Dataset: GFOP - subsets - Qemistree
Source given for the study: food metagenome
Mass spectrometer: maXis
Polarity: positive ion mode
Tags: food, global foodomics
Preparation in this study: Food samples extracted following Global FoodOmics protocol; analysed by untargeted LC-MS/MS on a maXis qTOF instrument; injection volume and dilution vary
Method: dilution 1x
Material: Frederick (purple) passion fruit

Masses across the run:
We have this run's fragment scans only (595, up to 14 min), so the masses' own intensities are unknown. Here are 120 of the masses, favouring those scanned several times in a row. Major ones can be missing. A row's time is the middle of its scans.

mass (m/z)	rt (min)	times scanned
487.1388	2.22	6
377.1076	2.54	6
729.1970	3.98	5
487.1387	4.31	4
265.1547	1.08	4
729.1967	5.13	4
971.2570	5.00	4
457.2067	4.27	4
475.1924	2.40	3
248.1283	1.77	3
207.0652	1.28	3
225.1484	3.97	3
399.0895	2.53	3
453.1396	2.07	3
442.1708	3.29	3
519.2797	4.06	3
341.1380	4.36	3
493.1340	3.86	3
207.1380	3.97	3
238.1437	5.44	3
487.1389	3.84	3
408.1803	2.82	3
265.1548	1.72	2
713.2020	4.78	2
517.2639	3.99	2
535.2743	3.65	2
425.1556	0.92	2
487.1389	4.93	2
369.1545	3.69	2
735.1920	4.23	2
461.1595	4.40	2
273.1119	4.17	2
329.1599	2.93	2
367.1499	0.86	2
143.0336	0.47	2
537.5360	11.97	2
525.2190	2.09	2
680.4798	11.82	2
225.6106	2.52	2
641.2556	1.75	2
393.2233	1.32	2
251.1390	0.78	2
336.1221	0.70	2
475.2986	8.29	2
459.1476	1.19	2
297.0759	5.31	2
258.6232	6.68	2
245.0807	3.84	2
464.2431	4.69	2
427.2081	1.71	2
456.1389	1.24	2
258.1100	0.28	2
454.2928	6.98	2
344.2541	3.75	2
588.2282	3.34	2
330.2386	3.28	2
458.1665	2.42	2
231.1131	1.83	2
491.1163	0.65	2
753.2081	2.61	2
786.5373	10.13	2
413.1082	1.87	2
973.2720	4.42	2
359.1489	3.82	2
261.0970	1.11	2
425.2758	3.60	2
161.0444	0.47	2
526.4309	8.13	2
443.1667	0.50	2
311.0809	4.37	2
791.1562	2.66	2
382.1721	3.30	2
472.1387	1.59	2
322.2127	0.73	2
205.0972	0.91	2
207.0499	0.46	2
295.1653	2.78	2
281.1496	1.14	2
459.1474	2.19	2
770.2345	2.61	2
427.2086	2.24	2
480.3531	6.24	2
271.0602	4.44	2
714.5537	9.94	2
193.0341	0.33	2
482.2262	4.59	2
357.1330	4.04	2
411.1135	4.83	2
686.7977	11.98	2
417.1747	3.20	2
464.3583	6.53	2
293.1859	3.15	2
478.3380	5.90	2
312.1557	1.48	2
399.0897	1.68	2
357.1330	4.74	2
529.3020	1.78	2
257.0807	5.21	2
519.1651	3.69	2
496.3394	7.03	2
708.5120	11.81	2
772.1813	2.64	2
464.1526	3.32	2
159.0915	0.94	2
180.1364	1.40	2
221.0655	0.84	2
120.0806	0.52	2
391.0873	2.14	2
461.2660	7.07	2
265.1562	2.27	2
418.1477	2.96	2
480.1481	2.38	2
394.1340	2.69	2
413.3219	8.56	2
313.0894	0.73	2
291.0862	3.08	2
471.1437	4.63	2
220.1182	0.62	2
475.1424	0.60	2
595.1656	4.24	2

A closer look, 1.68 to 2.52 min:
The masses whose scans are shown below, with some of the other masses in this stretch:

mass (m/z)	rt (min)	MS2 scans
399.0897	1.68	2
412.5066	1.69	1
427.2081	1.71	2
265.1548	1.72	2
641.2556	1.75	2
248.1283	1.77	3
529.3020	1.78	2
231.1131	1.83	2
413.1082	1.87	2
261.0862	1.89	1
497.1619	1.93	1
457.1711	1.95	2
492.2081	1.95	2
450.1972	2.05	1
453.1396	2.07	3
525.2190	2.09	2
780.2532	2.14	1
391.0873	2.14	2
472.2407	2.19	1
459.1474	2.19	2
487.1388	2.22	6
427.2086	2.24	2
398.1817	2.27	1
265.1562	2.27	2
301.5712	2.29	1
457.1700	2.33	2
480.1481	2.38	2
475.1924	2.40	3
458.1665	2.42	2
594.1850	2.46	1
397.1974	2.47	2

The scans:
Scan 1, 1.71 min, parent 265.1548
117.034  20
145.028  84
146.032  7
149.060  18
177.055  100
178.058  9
Feruloylputrescine, C14H20N2O3, [M+H]+, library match (level 2). SMILES COc1cc(C=CC(=O)NCCCCN)ccc1O. (Phenylpropanoids and polyketides / Cinnamic acids and derivatives).
Annotated peaks: 117.034 C8H5O+ | 145.028 C9H5O2+ | 149.060 C9H9O2+ | 177.055 C10H9O3+ feruloyl acylium

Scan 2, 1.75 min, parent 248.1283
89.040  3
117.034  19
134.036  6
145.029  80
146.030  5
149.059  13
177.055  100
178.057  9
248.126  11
Ion formula C14H18NO3+; adduct and structure open. Likely class: Cinnamic acids and derivatives.
Annotated peaks: 117.034 C8H5O+ | 145.029 C9H5O2+ | 149.059 C9H9O2+ (loss of C5H9NO) | 177.055 C10H9O3+ (loss of C4H9N) | 248.126 precursor

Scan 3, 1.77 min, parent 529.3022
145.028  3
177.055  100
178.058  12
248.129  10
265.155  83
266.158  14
Comes out with scan 1, and the two masses fit one molecule, C14H20N2O3, as [M+H]+ there and [2M+H]+ here. That would make the ion C28H41N4O6+.
Annotated peaks: 177.055 C10H9O3+ | 248.129 C14H18NO3+ | 265.155 C14H21N2O3+

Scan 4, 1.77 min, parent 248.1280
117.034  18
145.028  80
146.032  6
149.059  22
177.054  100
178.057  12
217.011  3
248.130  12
Ion formula C14H18NO3+; adduct and structure open. Likely class: Cinnamic acids and derivatives.
Annotated peaks: 145.028 C9H5O2+ | 149.059 C9H9O2+ (loss of C5H9NO) | 177.054 C10H9O3+ (loss of C4H9N) | 248.130 precursor

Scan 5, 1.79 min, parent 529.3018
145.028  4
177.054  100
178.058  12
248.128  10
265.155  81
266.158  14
Appears at about the same time as scan 1, and the two masses fit one molecule, C14H20N2O3, as [M+H]+ there and [2M+H]+ here. So this ion is probably C28H41N4O6+.
Annotated peaks: 177.054 C10H9O3+ | 248.128 C14H18NO3+ | 265.155 C14H21N2O3+

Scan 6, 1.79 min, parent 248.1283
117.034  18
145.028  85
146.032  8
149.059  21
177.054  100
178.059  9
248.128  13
Ion formula C14H18NO3+; adduct and structure open. Likely class: Cinnamic acids and derivatives.
Annotated peaks: 117.034 C8H5O+ | 145.028 C9H5O2+ | 149.059 C9H9O2+ (loss of C5H9NO) | 177.054 C10H9O3+ (loss of C4H9N) | 248.128 precursor

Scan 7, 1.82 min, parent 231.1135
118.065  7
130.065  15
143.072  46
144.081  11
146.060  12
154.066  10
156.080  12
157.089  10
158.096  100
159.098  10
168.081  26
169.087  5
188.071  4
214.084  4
C13H14N2O2, seen as [M+H]+. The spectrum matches Tetrahydroharman-3-carboxylic acid, c12c([nH]c3ccccc13)C(C)NC(C(=O)O)C2 (MSI level 2). Belongs to Harmala alkaloids.
Annotated peaks: 118.065 C8H8N+ | 130.065 C9H8N+ indolylmethyl (quinolinium) | 143.072 C10H9N+• | 144.081 C10H10N+ (loss of C3H5NO2) | 146.060 C9H8NO+ (loss of C4H7NO) | 154.066 C11H8N+ (loss of C2H7NO2) | 156.080 C11H10N+ (loss of C2H5NO2) | 158.096 C11H12N+ (loss of C2H3NO2) | 168.081 C12H10N+ (loss of CH5NO2) | 188.071 C11H10NO2+ (loss of C2H5N)

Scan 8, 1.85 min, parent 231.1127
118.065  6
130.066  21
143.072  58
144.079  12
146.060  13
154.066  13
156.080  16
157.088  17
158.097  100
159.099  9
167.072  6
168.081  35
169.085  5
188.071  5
Level 2: Tetrahydroharman-3-carboxylic acid | C13H14N2O2 | [M+H]+ | CC1NC(C(=O)O)Cc2c1[nH]c1ccccc21. (Alkaloids and derivatives / Harmala alkaloids).
Annotated peaks: 118.065 C8H8N+ | 130.066 C9H8N+ indolylmethyl (quinolinium) | 143.072 C10H9N+• | 146.060 C9H8NO+ (loss of C4H7NO) | 154.066 C11H8N+ (loss of C2H7NO2) | 156.080 C11H10N+ (loss of C2H5NO2) | 157.088 C11H11N+• | 158.097 C11H12N+ (loss of C2H3NO2) | 168.081 C12H10N+ (loss of CH5NO2) | 188.071 C11H10NO2+ (loss of C2H5N)

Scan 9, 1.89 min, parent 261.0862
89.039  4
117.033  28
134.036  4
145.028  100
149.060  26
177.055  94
Ion C13H13N2O4+, likely [M+H]+ of C13H12N2O4; structure open. Likely class: Cinnamic acids and derivatives.
Annotated peaks: 117.033 C8H5O+ | 145.028 C9H5O2+ | 149.060 C9H9O2+ | 177.055 C10H9O3+ (loss of C3H4N2O)
Structure candidates for C13H12N2O4 [M+H]+, most likely first: COc1cc(C=CC(=O)Nc2cnoc2)ccc1O (in silico) (0.09) | COc1cc(C=CC(=O)Nc2ccon2)ccc1O (in silico) (0.08) | something else (0.83)

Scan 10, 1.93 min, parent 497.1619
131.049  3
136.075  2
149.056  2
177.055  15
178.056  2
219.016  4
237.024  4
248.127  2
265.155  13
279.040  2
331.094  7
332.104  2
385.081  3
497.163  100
Ion C21H30NaO12+, likely [M+Na]+ of C21H30O12; structure open. This ion alone may not settle the call.
Annotated peaks: 131.049 C9H7O+ | 149.056 C7H10NaO2+ | 177.055 C10H9O3+ | 237.024 C7H9O9+ | 497.163 precursor

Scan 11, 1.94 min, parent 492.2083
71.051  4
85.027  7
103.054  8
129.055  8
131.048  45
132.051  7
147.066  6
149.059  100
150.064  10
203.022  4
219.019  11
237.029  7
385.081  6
Appears at about the same time as scan 10, and the two masses fit one molecule, C21H30O12, as [M+Na]+ there and [M+NH4]+ here. So this ion is probably C21H34NO12+.
Annotated peaks: 85.027 C4H5O2+ | 103.054 C8H7+ | 129.055 C6H9O3+ | 131.048 C9H7O+ | 149.059 C9H9O2+

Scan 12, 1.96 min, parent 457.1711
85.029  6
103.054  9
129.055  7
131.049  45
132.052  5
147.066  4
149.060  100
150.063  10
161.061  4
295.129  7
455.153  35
Ion C21H29O11+, likely [M+H]+ of C21H28O11; structure open.
Annotated peaks: 85.029 C4H5O2+ | 103.054 C8H7+ | 129.055 C6H9O3+ | 131.049 C9H7O+ | 149.060 C9H9O2+

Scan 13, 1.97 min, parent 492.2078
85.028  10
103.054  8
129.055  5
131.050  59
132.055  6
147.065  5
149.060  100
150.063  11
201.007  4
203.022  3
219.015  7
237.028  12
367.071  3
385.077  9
Comes out with scan 10, and together they fit one molecule, C21H30O12, as [M+Na]+ there and [M+NH4]+ here. Going by this scan only: Fragments with one fitting formula: 103.054 C8H7+, 85.028 C4H5O2+.

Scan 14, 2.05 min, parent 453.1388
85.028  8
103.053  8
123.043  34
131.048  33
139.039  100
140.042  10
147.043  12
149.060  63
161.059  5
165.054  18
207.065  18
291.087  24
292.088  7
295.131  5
[M+H]+ of C21H24O11; a weak lead is Catechin 7-O-glucopyranoside, OCC1OC(Oc2cc(O)c3c(c2)OC(c2ccc(O)c(O)c2)C(O)C3)C(O)C(O)C1O or something close to it. Likely class: Flavonoids.
Annotated peaks: 85.028 C4H5O2+ | 103.053 C8H7+ | 123.043 C7H7O2+ | 131.048 C9H7O+ | 139.039 C7H7O3+ | 149.060 C9H9O2+ | 161.059 C10H9O2+ | 165.054 C9H9O3+ | 207.065 C11H11O4+

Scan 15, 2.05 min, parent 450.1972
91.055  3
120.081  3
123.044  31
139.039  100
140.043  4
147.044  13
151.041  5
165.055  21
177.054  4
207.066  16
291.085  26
Fragments with one fitting formula: 139.039 C7H7O3+, 123.044 C7H7O2+.

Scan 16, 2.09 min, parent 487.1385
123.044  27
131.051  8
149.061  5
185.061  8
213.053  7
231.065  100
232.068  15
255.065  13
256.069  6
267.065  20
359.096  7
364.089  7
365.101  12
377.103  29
Ion C28H23O8+, likely [M+H]+ of C28H22O8; structure open.
Annotated peaks: 123.044 C7H7O2+ | 231.065 C13H11O4+ | 255.065 C15H11O4+ | 267.065 C16H11O4+ | 365.101 C21H17O6+

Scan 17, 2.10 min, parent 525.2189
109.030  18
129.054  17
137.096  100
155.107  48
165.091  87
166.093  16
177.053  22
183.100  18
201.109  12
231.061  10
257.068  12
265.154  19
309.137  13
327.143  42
Fragments with one fitting formula: 165.091 C10H13O2+, 137.096 C9H13O+.

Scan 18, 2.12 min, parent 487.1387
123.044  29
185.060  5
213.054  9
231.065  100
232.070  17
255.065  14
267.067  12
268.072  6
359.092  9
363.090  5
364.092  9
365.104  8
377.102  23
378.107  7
Ion C28H23O8+, likely [M+H]+ of C28H22O8; structure open.
Annotated peaks: 123.044 C7H7O2+ | 185.060 C12H9O2+ | 213.054 C13H9O3+ | 231.065 C13H11O4+ | 255.065 C15H11O4+ | 359.092 C22H15O5+ | 377.102 C22H17O6+

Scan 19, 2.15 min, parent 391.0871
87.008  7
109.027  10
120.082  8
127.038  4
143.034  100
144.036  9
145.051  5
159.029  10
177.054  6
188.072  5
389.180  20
Ion C15H19O12+, likely [M+H]+ of C15H18O12; structure open.
Annotated peaks: 87.008 C3H3O3+ | 109.027 C6H5O2+ | 127.038 C6H7O3+ | 143.034 C6H7O4+ | 159.029 C6H7O5+ | 177.054 C10H9O3+

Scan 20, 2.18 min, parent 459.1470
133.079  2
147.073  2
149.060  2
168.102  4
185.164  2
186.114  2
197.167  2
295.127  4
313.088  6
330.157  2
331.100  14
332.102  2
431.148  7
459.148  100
Precursor loses C6H10O4 to 313.088. Fragments with one fitting formula: 168.102 C9H14NO2+.

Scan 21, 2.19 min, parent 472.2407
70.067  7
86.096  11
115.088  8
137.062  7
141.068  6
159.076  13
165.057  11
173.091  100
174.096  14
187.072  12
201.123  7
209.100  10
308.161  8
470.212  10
Fragments with one fitting formula: 159.076 C6H11N2O3+, 86.096 C5H12N+.

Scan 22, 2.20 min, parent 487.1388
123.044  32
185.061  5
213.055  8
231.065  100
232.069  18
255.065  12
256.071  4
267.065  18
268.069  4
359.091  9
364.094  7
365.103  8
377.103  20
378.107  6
Ion C28H23O8+, likely [M+H]+ of C28H22O8; structure open.
Annotated peaks: 123.044 C7H7O2+ | 213.055 C13H9O3+ | 231.065 C13H11O4+ | 255.065 C15H11O4+ | 267.065 C16H11O4+ | 359.091 C22H15O5+ | 377.103 C22H17O6+

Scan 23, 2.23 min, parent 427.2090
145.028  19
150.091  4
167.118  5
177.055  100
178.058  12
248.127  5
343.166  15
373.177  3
Ion C20H31N2O8+, likely [M+H]+ of C20H30N2O8; structure open. Likely class: Cinnamic acids and derivatives.
Annotated peaks: 145.028 C9H5O2+ | 167.118 C9H15N2O+ | 177.055 C10H9O3+ | 248.127 C14H18NO3+
Structure candidates for C20H30N2O8 [M+H]+, most likely first: COc1cc(C=CC(=O)NCCCCNCC(=O)C(O)C(O)C(O)CO)ccc1O (in silico) (0.21) | something else (0.79)

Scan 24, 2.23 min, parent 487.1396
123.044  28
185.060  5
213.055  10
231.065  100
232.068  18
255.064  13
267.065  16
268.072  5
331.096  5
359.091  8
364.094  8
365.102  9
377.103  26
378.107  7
Ion C28H23O8+, likely [M+H]+ of C28H22O8; structure open.
Annotated peaks: 123.044 C7H7O2+ | 185.060 C12H9O2+ | 213.055 C13H9O3+ | 231.065 C13H11O4+ | 255.064 C15H11O4+ | 267.065 C16H11O4+ | 331.096 C21H15O4+ | 359.091 C22H15O5+ | 365.102 C21H17O6+ | 377.103 C22H17O6+

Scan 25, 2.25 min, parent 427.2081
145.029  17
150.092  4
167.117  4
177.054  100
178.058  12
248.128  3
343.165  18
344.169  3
Ion C20H31N2O8+, likely [M+H]+ of C20H30N2O8; structure open. Likely class: Cinnamic acids and derivatives.
Annotated peaks: 145.029 C9H5O2+ | 177.054 C10H9O3+ | 343.165 C19H23N2O4+
Structure candidates for C20H30N2O8 [M+H]+, most likely first: COc1cc(C=CC(=O)NCCCCNCC(=O)C(O)C(O)C(O)CO)ccc1O (in silico) (0.21) | something else (0.79)

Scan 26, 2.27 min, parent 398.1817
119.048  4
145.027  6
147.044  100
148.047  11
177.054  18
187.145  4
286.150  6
Ion formula C19H28NO8+; adduct and structure open.
Annotated peaks: 119.048 C8H7O+ | 147.044 C9H7O2+ | 177.054 C10H9O3+

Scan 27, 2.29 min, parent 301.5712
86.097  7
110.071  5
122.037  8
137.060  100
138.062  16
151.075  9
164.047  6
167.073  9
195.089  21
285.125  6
No annotation.

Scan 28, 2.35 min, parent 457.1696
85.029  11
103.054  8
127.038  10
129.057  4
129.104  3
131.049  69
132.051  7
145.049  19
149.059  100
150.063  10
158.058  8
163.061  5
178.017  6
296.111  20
Ion formula C21H29O11+; adduct and structure open.
Annotated peaks: 85.029 C4H5O2+ | 103.054 C8H7+ | 127.038 C6H7O3+ | 131.049 C9H7O+ | 145.049 C6H9O4+ | 149.059 C9H9O2+ | 163.061 C6H11O5+

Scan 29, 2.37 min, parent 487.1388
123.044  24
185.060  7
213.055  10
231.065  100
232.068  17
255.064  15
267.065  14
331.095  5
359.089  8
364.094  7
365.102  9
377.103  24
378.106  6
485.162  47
Ion C28H23O8+, likely [M+H]+ of C28H22O8; structure open.
Annotated peaks: 123.044 C7H7O2+ | 185.060 C12H9O2+ | 213.055 C13H9O3+ | 231.065 C13H11O4+ | 267.065 C16H11O4+ | 365.102 C21H17O6+

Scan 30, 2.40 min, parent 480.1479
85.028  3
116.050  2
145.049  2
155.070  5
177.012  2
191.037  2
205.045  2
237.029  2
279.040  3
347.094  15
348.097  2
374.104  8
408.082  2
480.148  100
[M+Na]+ of C20H27NO11; probably amygdalin, N#CC(OC1OC(COC2OC(CO)C(O)C(O)C2O)C(O)C(O)C1O)c1ccccc1 or a near isomer.
Annotated peaks: 85.028 C4H5O2+ | 116.050 C8H6N+ | 145.049 C6H9O4+ | 155.070 C8H11O3+ | 347.094 C12H20NaO10+ | 480.148 precursor
Structure candidates for C20H27NO11 [M+Na]+, most likely first: amygdalin, N#CC(OC1OC(COC2OC(CO)C(O)C(O)C2O)C(O)C(O)C1O)c1ccccc1 (0.28) | something else (0.72)

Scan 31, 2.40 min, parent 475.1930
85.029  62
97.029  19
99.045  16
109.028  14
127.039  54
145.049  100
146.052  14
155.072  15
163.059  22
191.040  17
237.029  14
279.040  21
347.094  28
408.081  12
Comes out with scan 30, and the two masses fit one molecule, C20H27NO11, as [M+Na]+ there and [M+NH4]+ here. amygdalin, N#CC(OC1OC(COC2OC(CO)C(O)C(O)C2O)C(O)C(O)C1O)c1ccccc1 or a close isomer (C20H27NO11, [M+NH4]+). Likely class: Organooxygen compounds.
Annotated peaks: 85.029 C4H5O2+ | 97.029 C5H5O2+ | 109.028 C6H5O2+ | 127.039 C6H7O3+ | 145.049 C6H9O4+ | 155.072 C11H9N+•
Structure candidates for C20H27NO11 [M+NH4]+, most likely first: amygdalin, N#CC(OC1OC(COC2OC(CO)C(O)C(O)C2O)C(O)C(O)C1O)c1ccccc1 (0.45) | Eucalyptosin A, N#CC(OC1OC(CO)C(O)C(O)C1OC1OC(CO)C(O)C(O)C1O)c1ccccc1 (0.04) | N#CC(OC1OC(CO)C(OC2OC(CO)C(O)C(O)C2O)C(O)C1O)c1ccccc1 (0.04) | something else (0.47)

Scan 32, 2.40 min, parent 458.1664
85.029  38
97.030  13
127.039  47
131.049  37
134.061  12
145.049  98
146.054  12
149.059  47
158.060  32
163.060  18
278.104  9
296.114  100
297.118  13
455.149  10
Elutes with scan 30, and the two masses fit one molecule, C20H27NO11, as [M+Na]+ there and [M+H]+ here. That would make the ion C20H28NO11+.
Annotated peaks: 85.029 C4H5O2+ | 127.039 C6H7O3+ | 131.049 C9H7O+ | 134.061 C8H8NO+ | 145.049 C6H9O4+ | 149.059 C9H9O2+ | 158.060 C10H8NO+ | 163.060 C6H11O5+

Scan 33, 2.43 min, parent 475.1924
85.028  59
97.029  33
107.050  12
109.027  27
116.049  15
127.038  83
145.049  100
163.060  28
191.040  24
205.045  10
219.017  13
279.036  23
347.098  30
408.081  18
Elutes with scan 30, and together they fit one molecule, C20H27NO11, as [M+Na]+ there and [M+NH4]+ here. amygdalin, N#CC(OC1OC(COC2OC(CO)C(O)C(O)C2O)C(O)C(O)C1O)c1ccccc1 or a close isomer (C20H27NO11, [M+NH4]+). Likely class: Organooxygen compounds.
Annotated peaks: 85.028 C4H5O2+ | 97.029 C5H5O2+ | 107.050 C7H7O+ | 109.027 C6H5O2+ | 116.049 C8H6N+ | 127.038 C6H7O3+ | 145.049 C6H9O4+ | 163.060 C6H11O5+ | 205.045 C6H9N2O6+ | 347.098 C14H19O10+
Structure candidates for C20H27NO11 [M+NH4]+, most likely first: amygdalin, N#CC(OC1OC(COC2OC(CO)C(O)C(O)C2O)C(O)C(O)C1O)c1ccccc1 (0.45) | Eucalyptosin A, N#CC(OC1OC(CO)C(O)C(O)C1OC1OC(CO)C(O)C(O)C1O)c1ccccc1 (0.04) | N#CC(OC1OC(CO)C(OC2OC(CO)C(O)C(O)C2O)C(O)C1O)c1ccccc1 (0.04) | something else (0.47)

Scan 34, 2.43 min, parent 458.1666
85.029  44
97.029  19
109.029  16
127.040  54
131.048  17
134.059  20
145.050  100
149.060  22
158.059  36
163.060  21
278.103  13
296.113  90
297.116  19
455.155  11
Elutes with scan 30, and together they fit one molecule, C20H27NO11, as [M+Na]+ there and [M+H]+ here. amygdalin, N#CC(OC1OC(COC2OC(CO)C(O)C(O)C2O)C(O)C(O)C1O)c1ccccc1 or a close isomer (C20H27NO11, [M+H]+). Likely class: Organooxygen compounds.
Annotated peaks: 85.029 C4H5O2+ | 97.029 C5H5O2+ | 109.029 C6H5O2+ | 127.040 C6H7O3+ | 131.048 C9H7O+ | 134.059 C8H8NO+ | 145.050 C6H9O4+ | 149.060 C9H9O2+ | 158.059 C10H8NO+ | 163.060 C6H11O5+ | 278.103 C14H16NO5+ | 296.113 C14H18NO6+
Structure candidates for C20H27NO11 [M+H]+, most likely first: amygdalin, N#CC(OC1OC(COC2OC(CO)C(O)C(O)C2O)C(O)C(O)C1O)c1ccccc1 (0.21) | something else (0.79)

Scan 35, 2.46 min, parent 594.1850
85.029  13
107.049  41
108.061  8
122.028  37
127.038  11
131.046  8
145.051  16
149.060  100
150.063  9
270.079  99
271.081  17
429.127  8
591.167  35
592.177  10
Precursor loses C12H20O10 to 270.079. Fragments with one fitting formula: 145.051 C7H5N4+, 107.049 C7H7O+.

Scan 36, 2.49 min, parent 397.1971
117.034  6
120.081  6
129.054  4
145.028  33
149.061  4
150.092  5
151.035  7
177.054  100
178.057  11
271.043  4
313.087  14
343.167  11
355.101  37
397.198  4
Fragments with one fitting formula: 150.092 C9H12NO+, 120.081 C8H10N+.

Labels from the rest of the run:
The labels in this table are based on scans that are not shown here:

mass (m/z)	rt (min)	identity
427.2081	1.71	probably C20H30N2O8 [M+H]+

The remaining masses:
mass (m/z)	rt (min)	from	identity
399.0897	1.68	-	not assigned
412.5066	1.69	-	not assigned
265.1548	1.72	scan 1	putatively Feruloylputrescine, C14H20N2O3 [M+H]+
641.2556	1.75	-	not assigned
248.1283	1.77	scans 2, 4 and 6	C14H18NO3+
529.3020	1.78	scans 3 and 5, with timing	probably [2M+H]+ of the molecule that gives 265.1548 (putatively Feruloylputrescine)
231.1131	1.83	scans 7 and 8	putatively Tetrahydroharman-3-carboxylic acid, C13H14N2O2 [M+H]+
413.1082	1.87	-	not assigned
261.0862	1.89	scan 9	probably C13H12N2O4 [M+H]+
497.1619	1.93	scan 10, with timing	probably [M+Na]+ of the molecule that gives 492.2081 (C21H30O12)
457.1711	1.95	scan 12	probably C21H28O11 [M+H]+
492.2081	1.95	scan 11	probably C21H30O12 [M+NH4]+
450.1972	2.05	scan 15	not assigned
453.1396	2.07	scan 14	tentatively Catechin 7-O-glucopyranoside or an isomer, C21H24O11 [M+H]+
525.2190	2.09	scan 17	not assigned
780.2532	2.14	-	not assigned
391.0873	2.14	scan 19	probably C15H18O12 [M+H]+
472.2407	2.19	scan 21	not assigned
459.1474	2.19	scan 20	not assigned
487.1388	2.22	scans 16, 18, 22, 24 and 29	probably C28H22O8 [M+H]+
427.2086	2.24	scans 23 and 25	probably C20H30N2O8 [M+H]+
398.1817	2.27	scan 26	C19H28NO8+
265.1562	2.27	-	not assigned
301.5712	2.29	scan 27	not assigned
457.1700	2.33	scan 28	C21H29O11+
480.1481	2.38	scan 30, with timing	probably [M+Na]+ of the molecule that gives 458.1665 (amygdalin or an isomer)
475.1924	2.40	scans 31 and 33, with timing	probably [M+NH4]+ of the molecule that gives 458.1665 (amygdalin or an isomer)
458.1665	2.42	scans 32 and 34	amygdalin or an isomer, C20H27NO11 [M+H]+
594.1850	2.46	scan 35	not assigned
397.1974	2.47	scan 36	not assigned

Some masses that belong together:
- At 1.72 min, 2 masses probably come from one molecule, putatively Feruloylputrescine (C14H20N2O3): 265.1548 [M+H]+ and 529.3020 [2M+H]+.
- At 1.95 min, 2 masses probably come from one molecule, C21H30O12: 492.2081 [M+NH4]+ and 497.1619 [M+Na]+.
- At 2.42 min, 3 masses probably come from one molecule, amygdalin or an isomer (C20H27NO11): 458.1665 [M+H]+, 480.1481 [M+Na]+ and 475.1924 [M+NH4]+.